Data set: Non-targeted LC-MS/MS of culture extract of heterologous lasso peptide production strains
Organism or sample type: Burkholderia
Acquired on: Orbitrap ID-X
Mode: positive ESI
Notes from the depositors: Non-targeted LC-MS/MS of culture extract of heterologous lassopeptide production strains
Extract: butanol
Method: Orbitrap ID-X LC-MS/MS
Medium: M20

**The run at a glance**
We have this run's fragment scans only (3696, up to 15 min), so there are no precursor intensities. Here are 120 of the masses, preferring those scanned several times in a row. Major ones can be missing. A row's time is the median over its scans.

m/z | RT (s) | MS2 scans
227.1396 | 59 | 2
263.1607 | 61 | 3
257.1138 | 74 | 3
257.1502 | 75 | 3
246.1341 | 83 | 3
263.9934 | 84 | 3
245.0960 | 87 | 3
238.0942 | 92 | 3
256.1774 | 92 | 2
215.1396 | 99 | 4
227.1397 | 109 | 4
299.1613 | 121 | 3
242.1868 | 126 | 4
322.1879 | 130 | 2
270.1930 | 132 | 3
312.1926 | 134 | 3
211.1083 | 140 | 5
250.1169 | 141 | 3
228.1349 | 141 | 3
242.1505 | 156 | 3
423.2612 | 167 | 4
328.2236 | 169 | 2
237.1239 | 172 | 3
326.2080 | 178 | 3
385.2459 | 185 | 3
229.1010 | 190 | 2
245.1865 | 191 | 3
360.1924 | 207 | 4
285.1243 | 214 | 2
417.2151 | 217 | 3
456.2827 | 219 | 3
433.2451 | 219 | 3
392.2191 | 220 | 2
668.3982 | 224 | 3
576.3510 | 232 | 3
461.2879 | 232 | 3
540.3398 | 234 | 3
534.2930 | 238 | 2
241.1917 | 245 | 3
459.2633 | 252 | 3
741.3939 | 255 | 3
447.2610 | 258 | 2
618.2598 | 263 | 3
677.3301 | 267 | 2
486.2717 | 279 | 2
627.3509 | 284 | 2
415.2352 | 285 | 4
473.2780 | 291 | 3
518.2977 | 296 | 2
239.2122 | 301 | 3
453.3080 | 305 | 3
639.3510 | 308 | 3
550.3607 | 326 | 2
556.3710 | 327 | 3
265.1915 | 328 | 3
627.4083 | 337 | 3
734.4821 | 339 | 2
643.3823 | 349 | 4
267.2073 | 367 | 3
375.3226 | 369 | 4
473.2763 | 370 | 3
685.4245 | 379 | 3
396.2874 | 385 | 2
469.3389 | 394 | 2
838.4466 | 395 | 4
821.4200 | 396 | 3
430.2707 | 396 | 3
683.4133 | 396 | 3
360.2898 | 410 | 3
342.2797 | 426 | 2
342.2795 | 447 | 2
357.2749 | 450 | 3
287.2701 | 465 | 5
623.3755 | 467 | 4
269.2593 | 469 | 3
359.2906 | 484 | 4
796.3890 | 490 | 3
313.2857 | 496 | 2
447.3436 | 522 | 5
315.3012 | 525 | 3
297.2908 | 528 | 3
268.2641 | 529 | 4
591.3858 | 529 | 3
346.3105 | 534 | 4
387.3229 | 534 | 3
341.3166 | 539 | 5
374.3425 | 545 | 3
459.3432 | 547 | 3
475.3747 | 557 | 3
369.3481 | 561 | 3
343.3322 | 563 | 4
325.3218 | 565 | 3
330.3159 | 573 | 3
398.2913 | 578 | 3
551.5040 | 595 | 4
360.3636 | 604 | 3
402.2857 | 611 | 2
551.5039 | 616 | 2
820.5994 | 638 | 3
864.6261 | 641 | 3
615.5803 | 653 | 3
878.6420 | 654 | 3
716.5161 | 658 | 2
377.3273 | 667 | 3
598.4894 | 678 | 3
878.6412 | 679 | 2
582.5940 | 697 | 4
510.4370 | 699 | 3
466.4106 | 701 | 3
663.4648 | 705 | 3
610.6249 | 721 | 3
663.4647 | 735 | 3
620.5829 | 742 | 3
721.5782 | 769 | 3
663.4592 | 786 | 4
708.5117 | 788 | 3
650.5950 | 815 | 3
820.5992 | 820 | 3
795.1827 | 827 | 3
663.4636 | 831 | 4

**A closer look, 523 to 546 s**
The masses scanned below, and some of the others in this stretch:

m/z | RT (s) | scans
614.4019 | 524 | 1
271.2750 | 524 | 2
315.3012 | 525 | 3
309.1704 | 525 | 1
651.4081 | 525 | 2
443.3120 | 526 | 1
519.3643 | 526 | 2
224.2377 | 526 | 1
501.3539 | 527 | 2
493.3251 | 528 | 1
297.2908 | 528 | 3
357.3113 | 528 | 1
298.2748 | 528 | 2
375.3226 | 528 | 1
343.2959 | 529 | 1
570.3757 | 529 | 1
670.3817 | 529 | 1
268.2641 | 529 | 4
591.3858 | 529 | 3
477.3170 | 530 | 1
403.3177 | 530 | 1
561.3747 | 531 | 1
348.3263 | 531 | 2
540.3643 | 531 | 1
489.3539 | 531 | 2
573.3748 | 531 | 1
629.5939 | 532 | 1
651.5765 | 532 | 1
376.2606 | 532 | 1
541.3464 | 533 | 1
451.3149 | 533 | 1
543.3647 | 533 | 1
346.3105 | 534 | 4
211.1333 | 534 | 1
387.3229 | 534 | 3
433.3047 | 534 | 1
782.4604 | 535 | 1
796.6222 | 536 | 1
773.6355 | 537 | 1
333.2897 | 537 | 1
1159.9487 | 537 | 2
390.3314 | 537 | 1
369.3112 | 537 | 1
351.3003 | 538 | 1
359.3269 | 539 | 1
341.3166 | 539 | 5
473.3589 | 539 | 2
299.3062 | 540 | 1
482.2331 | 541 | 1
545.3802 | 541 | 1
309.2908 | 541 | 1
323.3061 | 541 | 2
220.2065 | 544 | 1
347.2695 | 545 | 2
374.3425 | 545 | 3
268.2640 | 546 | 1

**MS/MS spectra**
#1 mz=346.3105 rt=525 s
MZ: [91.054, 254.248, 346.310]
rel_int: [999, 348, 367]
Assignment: Ion C23H40NO+, likely [M]+ of C23H40NO; structure open.
Chance of each structure for C23H40NO [M]+:
- CC(=O)CCCCCCCCCCCC[N+](C)(C)Cc1ccccc1 0.06
- CCCCCCCCCCCC(=O)CC[N+](C)(C)Cc1ccccc1 (in silico) 0.04
- CCCCCCCCC(=O)CCCCC[N+](C)(C)Cc1ccccc1 (in silico) 0.03
- something else 0.87
Assigned peaks:
- m/z 346.310 C23H40NO+ precursor
- m/z 254.248 C16H32NO+ (C7H8 lost)
- m/z 91.054 C7H7+

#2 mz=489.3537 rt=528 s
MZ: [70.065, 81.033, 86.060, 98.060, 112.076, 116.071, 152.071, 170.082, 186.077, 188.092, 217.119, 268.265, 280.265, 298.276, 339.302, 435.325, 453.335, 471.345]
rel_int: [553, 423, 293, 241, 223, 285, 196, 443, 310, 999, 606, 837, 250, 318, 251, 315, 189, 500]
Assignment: Ion C25H49N2O7+, likely [M+H]+ of C25H48N2O7; structure open. This scan alone may not settle the call.
Assigned peaks:
- m/z 471.345 C25H47N2O6+ (H2O lost)
- m/z 339.302 C20H39N2O2+
- m/z 217.119 C9H17N2O4+
- m/z 188.092 C8H14NO4+
- m/z 186.077 C8H12NO4+
- m/z 170.082 C8H12NO3+
- m/z 152.071 C8H10NO2+
- m/z 116.071 C5H10NO2+
- m/z 112.076 C6H10NO+
- m/z 98.060 C5H8NO+
- m/z 86.060 C4H8NO+
- m/z 81.033 C5H5O+
- m/z 70.065 C4H8N+

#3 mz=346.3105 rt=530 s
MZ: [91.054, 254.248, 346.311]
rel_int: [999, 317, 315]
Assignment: Ion C23H40NO+, likely [M]+ of C23H40NO; structure open.
Chance of each structure for C23H40NO [M]+:
- CC(=O)CCCCCCCCCCCC[N+](C)(C)Cc1ccccc1 0.06
- CCCCCCCCCCCC(=O)CC[N+](C)(C)Cc1ccccc1 (in silico) 0.04
- CCCCCCCCC(=O)CCCCC[N+](C)(C)Cc1ccccc1 (in silico) 0.03
- something else 0.87
Assigned peaks:
- m/z 346.311 C23H40NO+ precursor
- m/z 254.248 C16H32NO+ (C7H8 lost)
- m/z 91.054 C7H7+

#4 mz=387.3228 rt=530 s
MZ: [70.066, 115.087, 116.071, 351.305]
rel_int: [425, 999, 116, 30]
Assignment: Tentatively 3-hydroxyhexadecanoyl ornithine, CCCCCCCCCCCCCC(O)CC(=O)NC(CCCN)C(=O)O or a related isomer (C21H42N2O4, [M+H]+). Likely class: Carboxylic acids and derivatives.
Assigned peaks:
- m/z 116.071 C5H10NO2+
- m/z 115.087 C5H11N2O+
- m/z 70.066 C4H8N+

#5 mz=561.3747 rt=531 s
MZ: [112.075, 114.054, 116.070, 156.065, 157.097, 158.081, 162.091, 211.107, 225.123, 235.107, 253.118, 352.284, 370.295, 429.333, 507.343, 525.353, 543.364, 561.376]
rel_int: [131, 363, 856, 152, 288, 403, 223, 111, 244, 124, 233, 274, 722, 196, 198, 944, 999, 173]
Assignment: Best ion formula, uncertain: C28H53N2O9+. Another ion of the same compound would help confirm this.
Assigned peaks:
- m/z 561.376 C28H53N2O9+ precursor
- m/z 543.364 C28H51N2O8+ (H2O lost)
- m/z 525.353 C28H49N2O7+ (2 H2O lost)
- m/z 507.343 C28H47N2O6+ (3 H2O lost)
- m/z 429.333 C23H45N2O5+
- m/z 370.295 C21H40NO4+
- m/z 352.284 C21H38NO3+
- m/z 253.118 C12H17N2O4+
- m/z 235.107 C12H15N2O3+
- m/z 225.123 C11H17N2O3+
- m/z 211.107 C10H15N2O3+
- m/z 162.091 C10H12NO+
- m/z 158.081 C7H12NO3+
- m/z 157.097 C7H13N2O2+
- m/z 156.065 C7H10NO3+
- m/z 116.070 C5H10NO2+
- m/z 114.054 C5H8NO2+
- m/z 112.075 C6H10NO+

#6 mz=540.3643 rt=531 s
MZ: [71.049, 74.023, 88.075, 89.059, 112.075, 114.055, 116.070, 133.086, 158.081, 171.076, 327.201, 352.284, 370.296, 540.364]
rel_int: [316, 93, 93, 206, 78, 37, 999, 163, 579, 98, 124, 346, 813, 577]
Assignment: Fragments with one fitting formula: 171.076 C7H11N2O3+, 116.070 C5H10NO2+, 89.059 C4H9O2+, 88.075 C4H10NO+, 74.023 C2H4NO2+. Commonly read as 89.059 (polyethylene glycol unit), though other structures fit. No formula scored well. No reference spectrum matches.

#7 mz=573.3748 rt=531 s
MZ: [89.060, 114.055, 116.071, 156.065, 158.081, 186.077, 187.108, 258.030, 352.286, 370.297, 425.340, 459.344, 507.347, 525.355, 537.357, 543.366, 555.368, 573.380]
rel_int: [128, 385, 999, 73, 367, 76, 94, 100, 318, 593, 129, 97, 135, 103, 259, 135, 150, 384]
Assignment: Fragments with one fitting formula: 158.081 C7H12NO3+, 116.071 C5H10NO2+, 114.055 C5H8NO2+, 89.060 C4H9O2+. Candidate ion formulas, none certain: C30H57N2O4S2+ 0.11. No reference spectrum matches.

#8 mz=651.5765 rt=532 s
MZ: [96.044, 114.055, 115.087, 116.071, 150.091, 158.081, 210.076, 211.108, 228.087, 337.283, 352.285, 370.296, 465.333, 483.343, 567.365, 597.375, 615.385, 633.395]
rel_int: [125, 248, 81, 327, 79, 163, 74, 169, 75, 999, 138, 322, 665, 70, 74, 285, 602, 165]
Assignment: Fragments with one fitting formula: 158.081 C7H12NO3+, 150.091 C9H12NO+, 116.071 C5H10NO2+, 115.087 C5H11N2O+, 114.055 C5H8NO2+, 96.044 C5H6NO+. No formula scored well. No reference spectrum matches.

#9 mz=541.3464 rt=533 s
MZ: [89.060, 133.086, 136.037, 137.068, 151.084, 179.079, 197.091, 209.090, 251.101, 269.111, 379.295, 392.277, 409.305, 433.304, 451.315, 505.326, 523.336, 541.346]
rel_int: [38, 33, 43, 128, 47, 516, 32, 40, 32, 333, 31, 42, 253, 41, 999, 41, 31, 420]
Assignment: Best ion formula, uncertain: C26H50N2NaO8+. Another ion of the same compound would help confirm this.
Assigned peaks:
- m/z 541.346 C26H50N2NaO8+ precursor
- m/z 433.304 C23H42N2NaO4+
- m/z 409.305 C21H42N2NaO4+
- m/z 392.277 C21H39NNaO4+
- m/z 269.111 C10H18N2NaO5+
- m/z 209.090 C8H14N2NaO3+
- m/z 179.079 C7H12N2NaO2+
- m/z 151.084 C6H12N2NaO+
- m/z 137.068 C5H10N2NaO+
- m/z 136.037 C5H7NNaO2+

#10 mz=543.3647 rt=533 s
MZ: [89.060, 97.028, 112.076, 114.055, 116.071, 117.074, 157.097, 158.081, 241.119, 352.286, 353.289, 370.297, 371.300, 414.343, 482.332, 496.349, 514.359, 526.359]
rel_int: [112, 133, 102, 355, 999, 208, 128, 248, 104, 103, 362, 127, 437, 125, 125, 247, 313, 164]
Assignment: Best ion formula, uncertain: C28H51N2O8+. This scan alone may not settle the call.
Assigned peaks:
- m/z 526.359 C28H50N2O7+•
- m/z 514.359 C27H50N2O7+•
- m/z 496.349 C27H48N2O6+•
- m/z 370.297 C21H40NO4+
- m/z 352.286 C21H38NO3+
- m/z 241.119 C11H17N2O4+
- m/z 158.081 C7H12NO3+
- m/z 157.097 C7H13N2O2+
- m/z 116.071 C5H10NO2+
- m/z 114.055 C5H8NO2+
- m/z 112.076 C6H10NO+
- m/z 97.028 C5H5O2+

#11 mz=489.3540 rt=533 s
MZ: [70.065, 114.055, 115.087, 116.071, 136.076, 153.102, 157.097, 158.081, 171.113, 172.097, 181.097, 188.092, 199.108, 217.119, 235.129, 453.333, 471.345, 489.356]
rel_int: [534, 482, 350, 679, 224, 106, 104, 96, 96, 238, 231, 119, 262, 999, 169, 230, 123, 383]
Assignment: Ion C25H49N2O7+, likely [M+H]+ of C25H48N2O7; structure open.
Assigned peaks:
- m/z 489.356 C25H49N2O7+ precursor
- m/z 471.345 C25H47N2O6+ (H2O lost)
- m/z 453.333 C25H45N2O5+ (2 H2O lost)
- m/z 235.129 C9H19N2O5+
- m/z 217.119 C9H17N2O4+
- m/z 199.108 C9H15N2O3+
- m/z 188.092 C8H14NO4+
- m/z 181.097 C9H13N2O2+
- m/z 172.097 C8H14NO3+
- m/z 171.113 C8H15N2O2+
- m/z 158.081 C7H12NO3+
- m/z 157.097 C7H13N2O2+
- m/z 153.102 C8H13N2O+
- m/z 136.076 C8H10NO+
- m/z 116.071 C5H10NO2+
- m/z 115.087 C5H11N2O+
- m/z 114.055 C5H8NO2+
- m/z 70.065 C4H8N+

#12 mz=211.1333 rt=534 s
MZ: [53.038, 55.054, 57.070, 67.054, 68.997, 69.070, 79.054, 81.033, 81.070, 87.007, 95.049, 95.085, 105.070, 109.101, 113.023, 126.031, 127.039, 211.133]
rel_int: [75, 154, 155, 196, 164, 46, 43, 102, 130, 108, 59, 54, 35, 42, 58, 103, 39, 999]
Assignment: Fragments with one fitting formula: 113.023 C5H5O3+, 109.101 C8H13+, 105.070 C8H9+, 95.085 C7H11+, 87.007 C3H3O3+, 81.070 C6H9+, 79.054 C6H7+, 69.070 C5H9+, 67.054 C5H7+, 57.070 C4H9+, 55.054 C4H7+, 53.038 C4H5+. No formula scored well. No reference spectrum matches.

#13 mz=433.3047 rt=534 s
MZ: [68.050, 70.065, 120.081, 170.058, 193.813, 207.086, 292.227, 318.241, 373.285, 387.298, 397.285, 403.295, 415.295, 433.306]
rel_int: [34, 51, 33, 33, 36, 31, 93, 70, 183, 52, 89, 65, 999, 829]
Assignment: The ion is C23H42N2NaO4+. Another ion of the same compound would help confirm this.
Assigned peaks:
- m/z 433.306 C23H42N2NaO4+ precursor
- m/z 415.295 C23H40N2NaO3+ (H2O lost)
- m/z 387.298 C22H40N2NaO2+ (CH2O2 lost)
- m/z 373.285 C23H37N2O2+
- m/z 292.227 C18H30NO2+
- m/z 70.065 C4H8N+

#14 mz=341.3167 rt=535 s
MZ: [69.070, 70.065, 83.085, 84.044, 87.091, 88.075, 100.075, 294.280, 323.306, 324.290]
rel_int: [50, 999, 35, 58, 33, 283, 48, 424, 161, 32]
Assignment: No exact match. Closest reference: FA 16:1 amide of ornithine ([M+H]+ 369.3112), shifted by -27.9949 (-CO). Likely C20H40N2O2, observed as [M+H]+. Treat the relationship as a lead only.
Assigned peaks:
- m/z 88.075 C4H10NO+
- m/z 87.091 C4H11N2+
- m/z 83.085 C6H11+
- m/z 70.065 C4H8N+
- m/z 69.070 C5H9+

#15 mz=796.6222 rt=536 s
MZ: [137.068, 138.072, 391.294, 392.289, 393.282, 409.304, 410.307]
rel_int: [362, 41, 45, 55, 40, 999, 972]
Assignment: Best ion formula, uncertain: C46H87NO7P+.
Assigned peaks:
- m/z 410.307 C27H40NO2+

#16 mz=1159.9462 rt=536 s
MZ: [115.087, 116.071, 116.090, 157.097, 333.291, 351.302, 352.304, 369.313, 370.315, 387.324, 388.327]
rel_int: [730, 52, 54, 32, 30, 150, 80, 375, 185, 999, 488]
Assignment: Fragments with one fitting formula: 116.071 C5H10NO2+, 115.087 C5H11N2O+. No formula scored well. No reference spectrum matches.

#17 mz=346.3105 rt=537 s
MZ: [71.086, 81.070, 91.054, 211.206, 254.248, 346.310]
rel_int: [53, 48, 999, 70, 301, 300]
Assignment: Ion C23H40NO+, likely [M]+ of C23H40NO; structure open. Likely class: Benzene and substituted derivatives.
Chance of each structure for C23H40NO [M]+:
- CC(=O)CCCCCCCCCCCC[N+](C)(C)Cc1ccccc1 0.06
- CCCCCCCCCCCC(=O)CC[N+](C)(C)Cc1ccccc1 (in silico) 0.04
- CCCCCCCCC(=O)CCCCC[N+](C)(C)Cc1ccccc1 (in silico) 0.03
- something else 0.87
Assigned peaks:
- m/z 346.310 C23H40NO+ precursor
- m/z 254.248 C16H32NO+ (C7H8 lost)
- m/z 211.206 C14H27O+
- m/z 91.054 C7H7+
- m/z 81.070 C6H9+
- m/z 71.086 C5H11+

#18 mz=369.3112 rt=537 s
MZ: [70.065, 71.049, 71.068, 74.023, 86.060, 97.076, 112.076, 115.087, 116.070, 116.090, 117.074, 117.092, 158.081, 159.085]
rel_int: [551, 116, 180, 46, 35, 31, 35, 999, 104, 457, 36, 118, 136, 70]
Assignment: Appears at about the same time as scan 4, and the two masses fit one molecule, C21H42N2O4, as [M+H]+ there and [M+H-H2O]+ here. That would make the ion C21H41N2O3+.
Assigned peaks:
- m/z 158.081 C7H12NO3+
- m/z 116.070 C5H10NO2+
- m/z 115.087 C5H11N2O+
- m/z 74.023 C2H4NO2+
- m/z 71.049 C4H7O+
- m/z 70.065 C4H8N+

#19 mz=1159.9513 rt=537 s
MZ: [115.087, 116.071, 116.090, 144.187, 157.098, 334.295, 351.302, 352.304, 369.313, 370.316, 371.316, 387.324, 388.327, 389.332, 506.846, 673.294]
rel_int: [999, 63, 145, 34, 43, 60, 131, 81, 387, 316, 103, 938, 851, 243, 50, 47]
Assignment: Fragments with one fitting formula: 116.071 C5H10NO2+, 115.087 C5H11N2O+. No formula scored well. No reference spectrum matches.

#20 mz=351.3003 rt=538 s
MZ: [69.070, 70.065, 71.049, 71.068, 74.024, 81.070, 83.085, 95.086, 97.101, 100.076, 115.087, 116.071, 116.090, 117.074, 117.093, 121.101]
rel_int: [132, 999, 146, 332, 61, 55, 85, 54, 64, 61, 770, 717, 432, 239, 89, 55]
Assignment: Fragments with one fitting formula: 121.101 C9H13+, 116.071 C5H10NO2+, 115.087 C5H11N2O+, 97.101 C7H13+, 95.086 C7H11+, 83.085 C6H11+, 81.070 C6H9+, 74.024 C2H4NO2+, 71.049 C4H7O+, 70.065 C4H8N+, 69.070 C5H9+. Commonly read as 70.065 (proline immonium), though other structures fit. Candidate ion formulas, none certain: C21H39N2O2+ 0.28. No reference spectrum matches.

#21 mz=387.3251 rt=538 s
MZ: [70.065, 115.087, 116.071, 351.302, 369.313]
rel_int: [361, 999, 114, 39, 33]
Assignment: Tentatively 3-hydroxyhexadecanoyl ornithine, CCCCCCCCCCCCCC(O)CC(=O)NC(CCCN)C(=O)O or a related isomer (C21H42N2O4, [M+H]+).
Assigned peaks:
- m/z 116.071 C5H10NO2+
- m/z 115.087 C5H11N2O+
- m/z 70.065 C4H8N+

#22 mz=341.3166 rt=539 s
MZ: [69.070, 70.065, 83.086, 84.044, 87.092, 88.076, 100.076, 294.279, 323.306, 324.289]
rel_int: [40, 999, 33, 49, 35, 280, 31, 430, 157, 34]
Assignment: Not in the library, but it fragments like FA 16:1 amide of ornithine offset by -27.9949 = -CO. So [M+H]+ of C20H40N2O2. Treat the relationship as a lead only.
Assigned peaks:
- m/z 88.076 C4H10NO+
- m/z 87.092 C4H11N2+
- m/z 83.086 C6H11+
- m/z 70.065 C4H8N+
- m/z 69.070 C5H9+

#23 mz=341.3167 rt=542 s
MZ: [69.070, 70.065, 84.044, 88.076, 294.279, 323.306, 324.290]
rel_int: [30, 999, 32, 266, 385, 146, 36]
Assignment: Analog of FA 16:1 amide of ornithine; mass difference -27.9949, -CO. Ion C20H41N2O2+, neutral C20H40N2O2. The link is tentative.
Assigned peaks:
- m/z 88.076 C4H10NO+
- m/z 70.065 C4H8N+
- m/z 69.070 C5H9+

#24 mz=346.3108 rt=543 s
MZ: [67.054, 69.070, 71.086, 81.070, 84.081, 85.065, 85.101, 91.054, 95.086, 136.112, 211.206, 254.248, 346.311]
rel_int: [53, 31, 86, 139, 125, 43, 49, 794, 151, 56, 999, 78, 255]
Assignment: Ion C23H40NO+, likely [M]+ of C23H40NO; structure open.
Chance of each structure for C23H40NO [M]+:
- CCCCCCCCCC(=O)CCCC[N+](C)(C)Cc1ccccc1 (in silico) 0.19
- something else 0.81
Assigned peaks:
- m/z 346.311 C23H40NO+ precursor
- m/z 254.248 C16H32NO+ (C7H8 lost)
- m/z 211.206 C14H27O+
- m/z 136.112 C9H14N+
- m/z 95.086 C7H11+
- m/z 91.054 C7H7+
- m/z 85.101 C6H13+
- m/z 85.065 C5H9O+
- m/z 84.081 C5H10N+
- m/z 81.070 C6H9+
- m/z 71.086 C5H11+
- m/z 67.054 C5H7+

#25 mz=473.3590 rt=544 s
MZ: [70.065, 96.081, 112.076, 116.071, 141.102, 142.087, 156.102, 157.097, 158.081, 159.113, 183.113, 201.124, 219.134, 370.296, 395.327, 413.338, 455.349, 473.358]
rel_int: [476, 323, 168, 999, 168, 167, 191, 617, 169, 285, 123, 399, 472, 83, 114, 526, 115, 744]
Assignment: Best ion formula, uncertain: C25H49N2O6+.
Assigned peaks:
- m/z 473.358 C25H49N2O6+ precursor
- m/z 455.349 C25H47N2O5+ (H2O lost)
- m/z 413.338 C23H45N2O4+ (C2H4O2 lost)
- m/z 395.327 C23H43N2O3+ (C2H6O3 lost)
- m/z 370.296 C21H40NO4+
- m/z 219.134 C9H19N2O4+
- m/z 201.124 C9H17N2O3+
- m/z 183.113 C9H15N2O2+
- m/z 159.113 C7H15N2O2+
- m/z 158.081 C7H12NO3+
- m/z 157.097 C7H13N2O2+
- m/z 156.102 C8H14NO2+
- m/z 142.087 C7H12NO2+
- m/z 141.102 C7H13N2O+
- m/z 116.071 C5H10NO2+
- m/z 112.076 C6H10NO+
- m/z 96.081 C6H10N+
- m/z 70.065 C4H8N+

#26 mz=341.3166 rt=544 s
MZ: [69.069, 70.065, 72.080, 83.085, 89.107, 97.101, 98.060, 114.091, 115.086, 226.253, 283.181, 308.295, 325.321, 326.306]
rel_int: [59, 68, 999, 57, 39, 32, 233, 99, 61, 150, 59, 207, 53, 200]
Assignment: Best ion formula, uncertain: C20H41N2O2+.
Assigned peaks:
- m/z 226.253 C15H32N+
- m/z 115.086 C5H11N2O+
- m/z 114.091 C6H12NO+
- m/z 98.060 C5H8NO+
- m/z 83.085 C6H11+
- m/z 72.080 C4H10N+
- m/z 70.065 C4H8N+
- m/z 69.069 C5H9+

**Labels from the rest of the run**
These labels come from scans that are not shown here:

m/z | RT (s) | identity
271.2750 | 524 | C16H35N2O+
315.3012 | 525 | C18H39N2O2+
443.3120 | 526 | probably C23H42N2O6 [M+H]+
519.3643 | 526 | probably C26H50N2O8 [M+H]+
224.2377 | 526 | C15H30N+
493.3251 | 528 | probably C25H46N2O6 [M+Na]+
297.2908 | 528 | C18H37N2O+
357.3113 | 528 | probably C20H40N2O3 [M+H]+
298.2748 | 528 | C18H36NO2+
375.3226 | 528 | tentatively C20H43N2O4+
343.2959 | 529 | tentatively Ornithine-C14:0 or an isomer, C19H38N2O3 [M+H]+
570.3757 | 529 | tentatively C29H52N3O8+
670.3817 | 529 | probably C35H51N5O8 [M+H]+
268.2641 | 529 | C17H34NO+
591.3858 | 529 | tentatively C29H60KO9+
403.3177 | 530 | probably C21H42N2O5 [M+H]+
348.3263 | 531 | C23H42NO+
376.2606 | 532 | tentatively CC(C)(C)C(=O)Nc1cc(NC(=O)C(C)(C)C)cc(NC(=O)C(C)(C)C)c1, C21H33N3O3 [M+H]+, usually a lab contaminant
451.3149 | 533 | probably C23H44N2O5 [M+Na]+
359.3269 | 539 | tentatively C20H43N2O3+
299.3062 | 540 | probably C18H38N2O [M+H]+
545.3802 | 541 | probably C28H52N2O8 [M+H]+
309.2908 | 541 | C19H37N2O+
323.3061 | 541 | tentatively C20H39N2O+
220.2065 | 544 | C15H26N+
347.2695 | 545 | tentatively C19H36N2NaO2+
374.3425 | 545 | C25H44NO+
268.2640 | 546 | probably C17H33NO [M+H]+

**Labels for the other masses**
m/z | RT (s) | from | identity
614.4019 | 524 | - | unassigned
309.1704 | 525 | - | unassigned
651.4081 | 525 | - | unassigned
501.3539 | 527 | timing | probably [M+H-H2O]+ of the molecule that gives 519.3643 (C26H50N2O8)
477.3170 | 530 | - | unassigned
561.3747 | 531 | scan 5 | tentatively C28H53N2O9+
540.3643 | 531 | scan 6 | unassigned
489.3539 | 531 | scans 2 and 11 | probably C25H48N2O7 [M+H]+
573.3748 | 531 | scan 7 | unassigned
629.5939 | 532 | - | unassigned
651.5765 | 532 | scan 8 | unassigned
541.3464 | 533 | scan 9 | tentatively C26H50N2NaO8+
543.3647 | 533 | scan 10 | tentatively C28H51N2O8+
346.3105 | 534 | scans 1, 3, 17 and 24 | probably C23H40NO [M]+
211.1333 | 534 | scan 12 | unassigned
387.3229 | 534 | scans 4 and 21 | tentatively 3-hydroxyhexadecanoyl ornithine or an isomer, C21H42N2O4 [M+H]+
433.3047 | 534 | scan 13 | probably C23H42N2NaO4+
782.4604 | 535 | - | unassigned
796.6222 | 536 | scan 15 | tentatively C46H87NO7P+
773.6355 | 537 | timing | probably [2M+H]+ of the molecule that gives 387.3229 (tentatively 3-hydroxyhexadecanoyl ornithine or an isomer)
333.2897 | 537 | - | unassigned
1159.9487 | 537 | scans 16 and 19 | unassigned
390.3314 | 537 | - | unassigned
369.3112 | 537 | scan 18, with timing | probably [M+H-H2O]+ of the molecule that gives 387.3229 (tentatively 3-hydroxyhexadecanoyl ornithine or an isomer)
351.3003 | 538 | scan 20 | unassigned
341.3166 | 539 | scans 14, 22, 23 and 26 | probably C20H40N2O2 [M+H]+
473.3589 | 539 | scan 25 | tentatively C25H49N2O6+
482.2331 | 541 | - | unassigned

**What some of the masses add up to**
- At 526 s, 2 masses probably come from one molecule, C26H50N2O8: 519.3643 [M+H]+ and 501.3539 [M+H-H2O]+.
- At 534 s, 3 masses probably come from one molecule, tentatively 3-hydroxyhexadecanoyl ornithine or an isomer (C21H42N2O4): 387.3229 [M+H]+, 369.3112 [M+H-H2O]+ and 773.6355 [2M+H]+.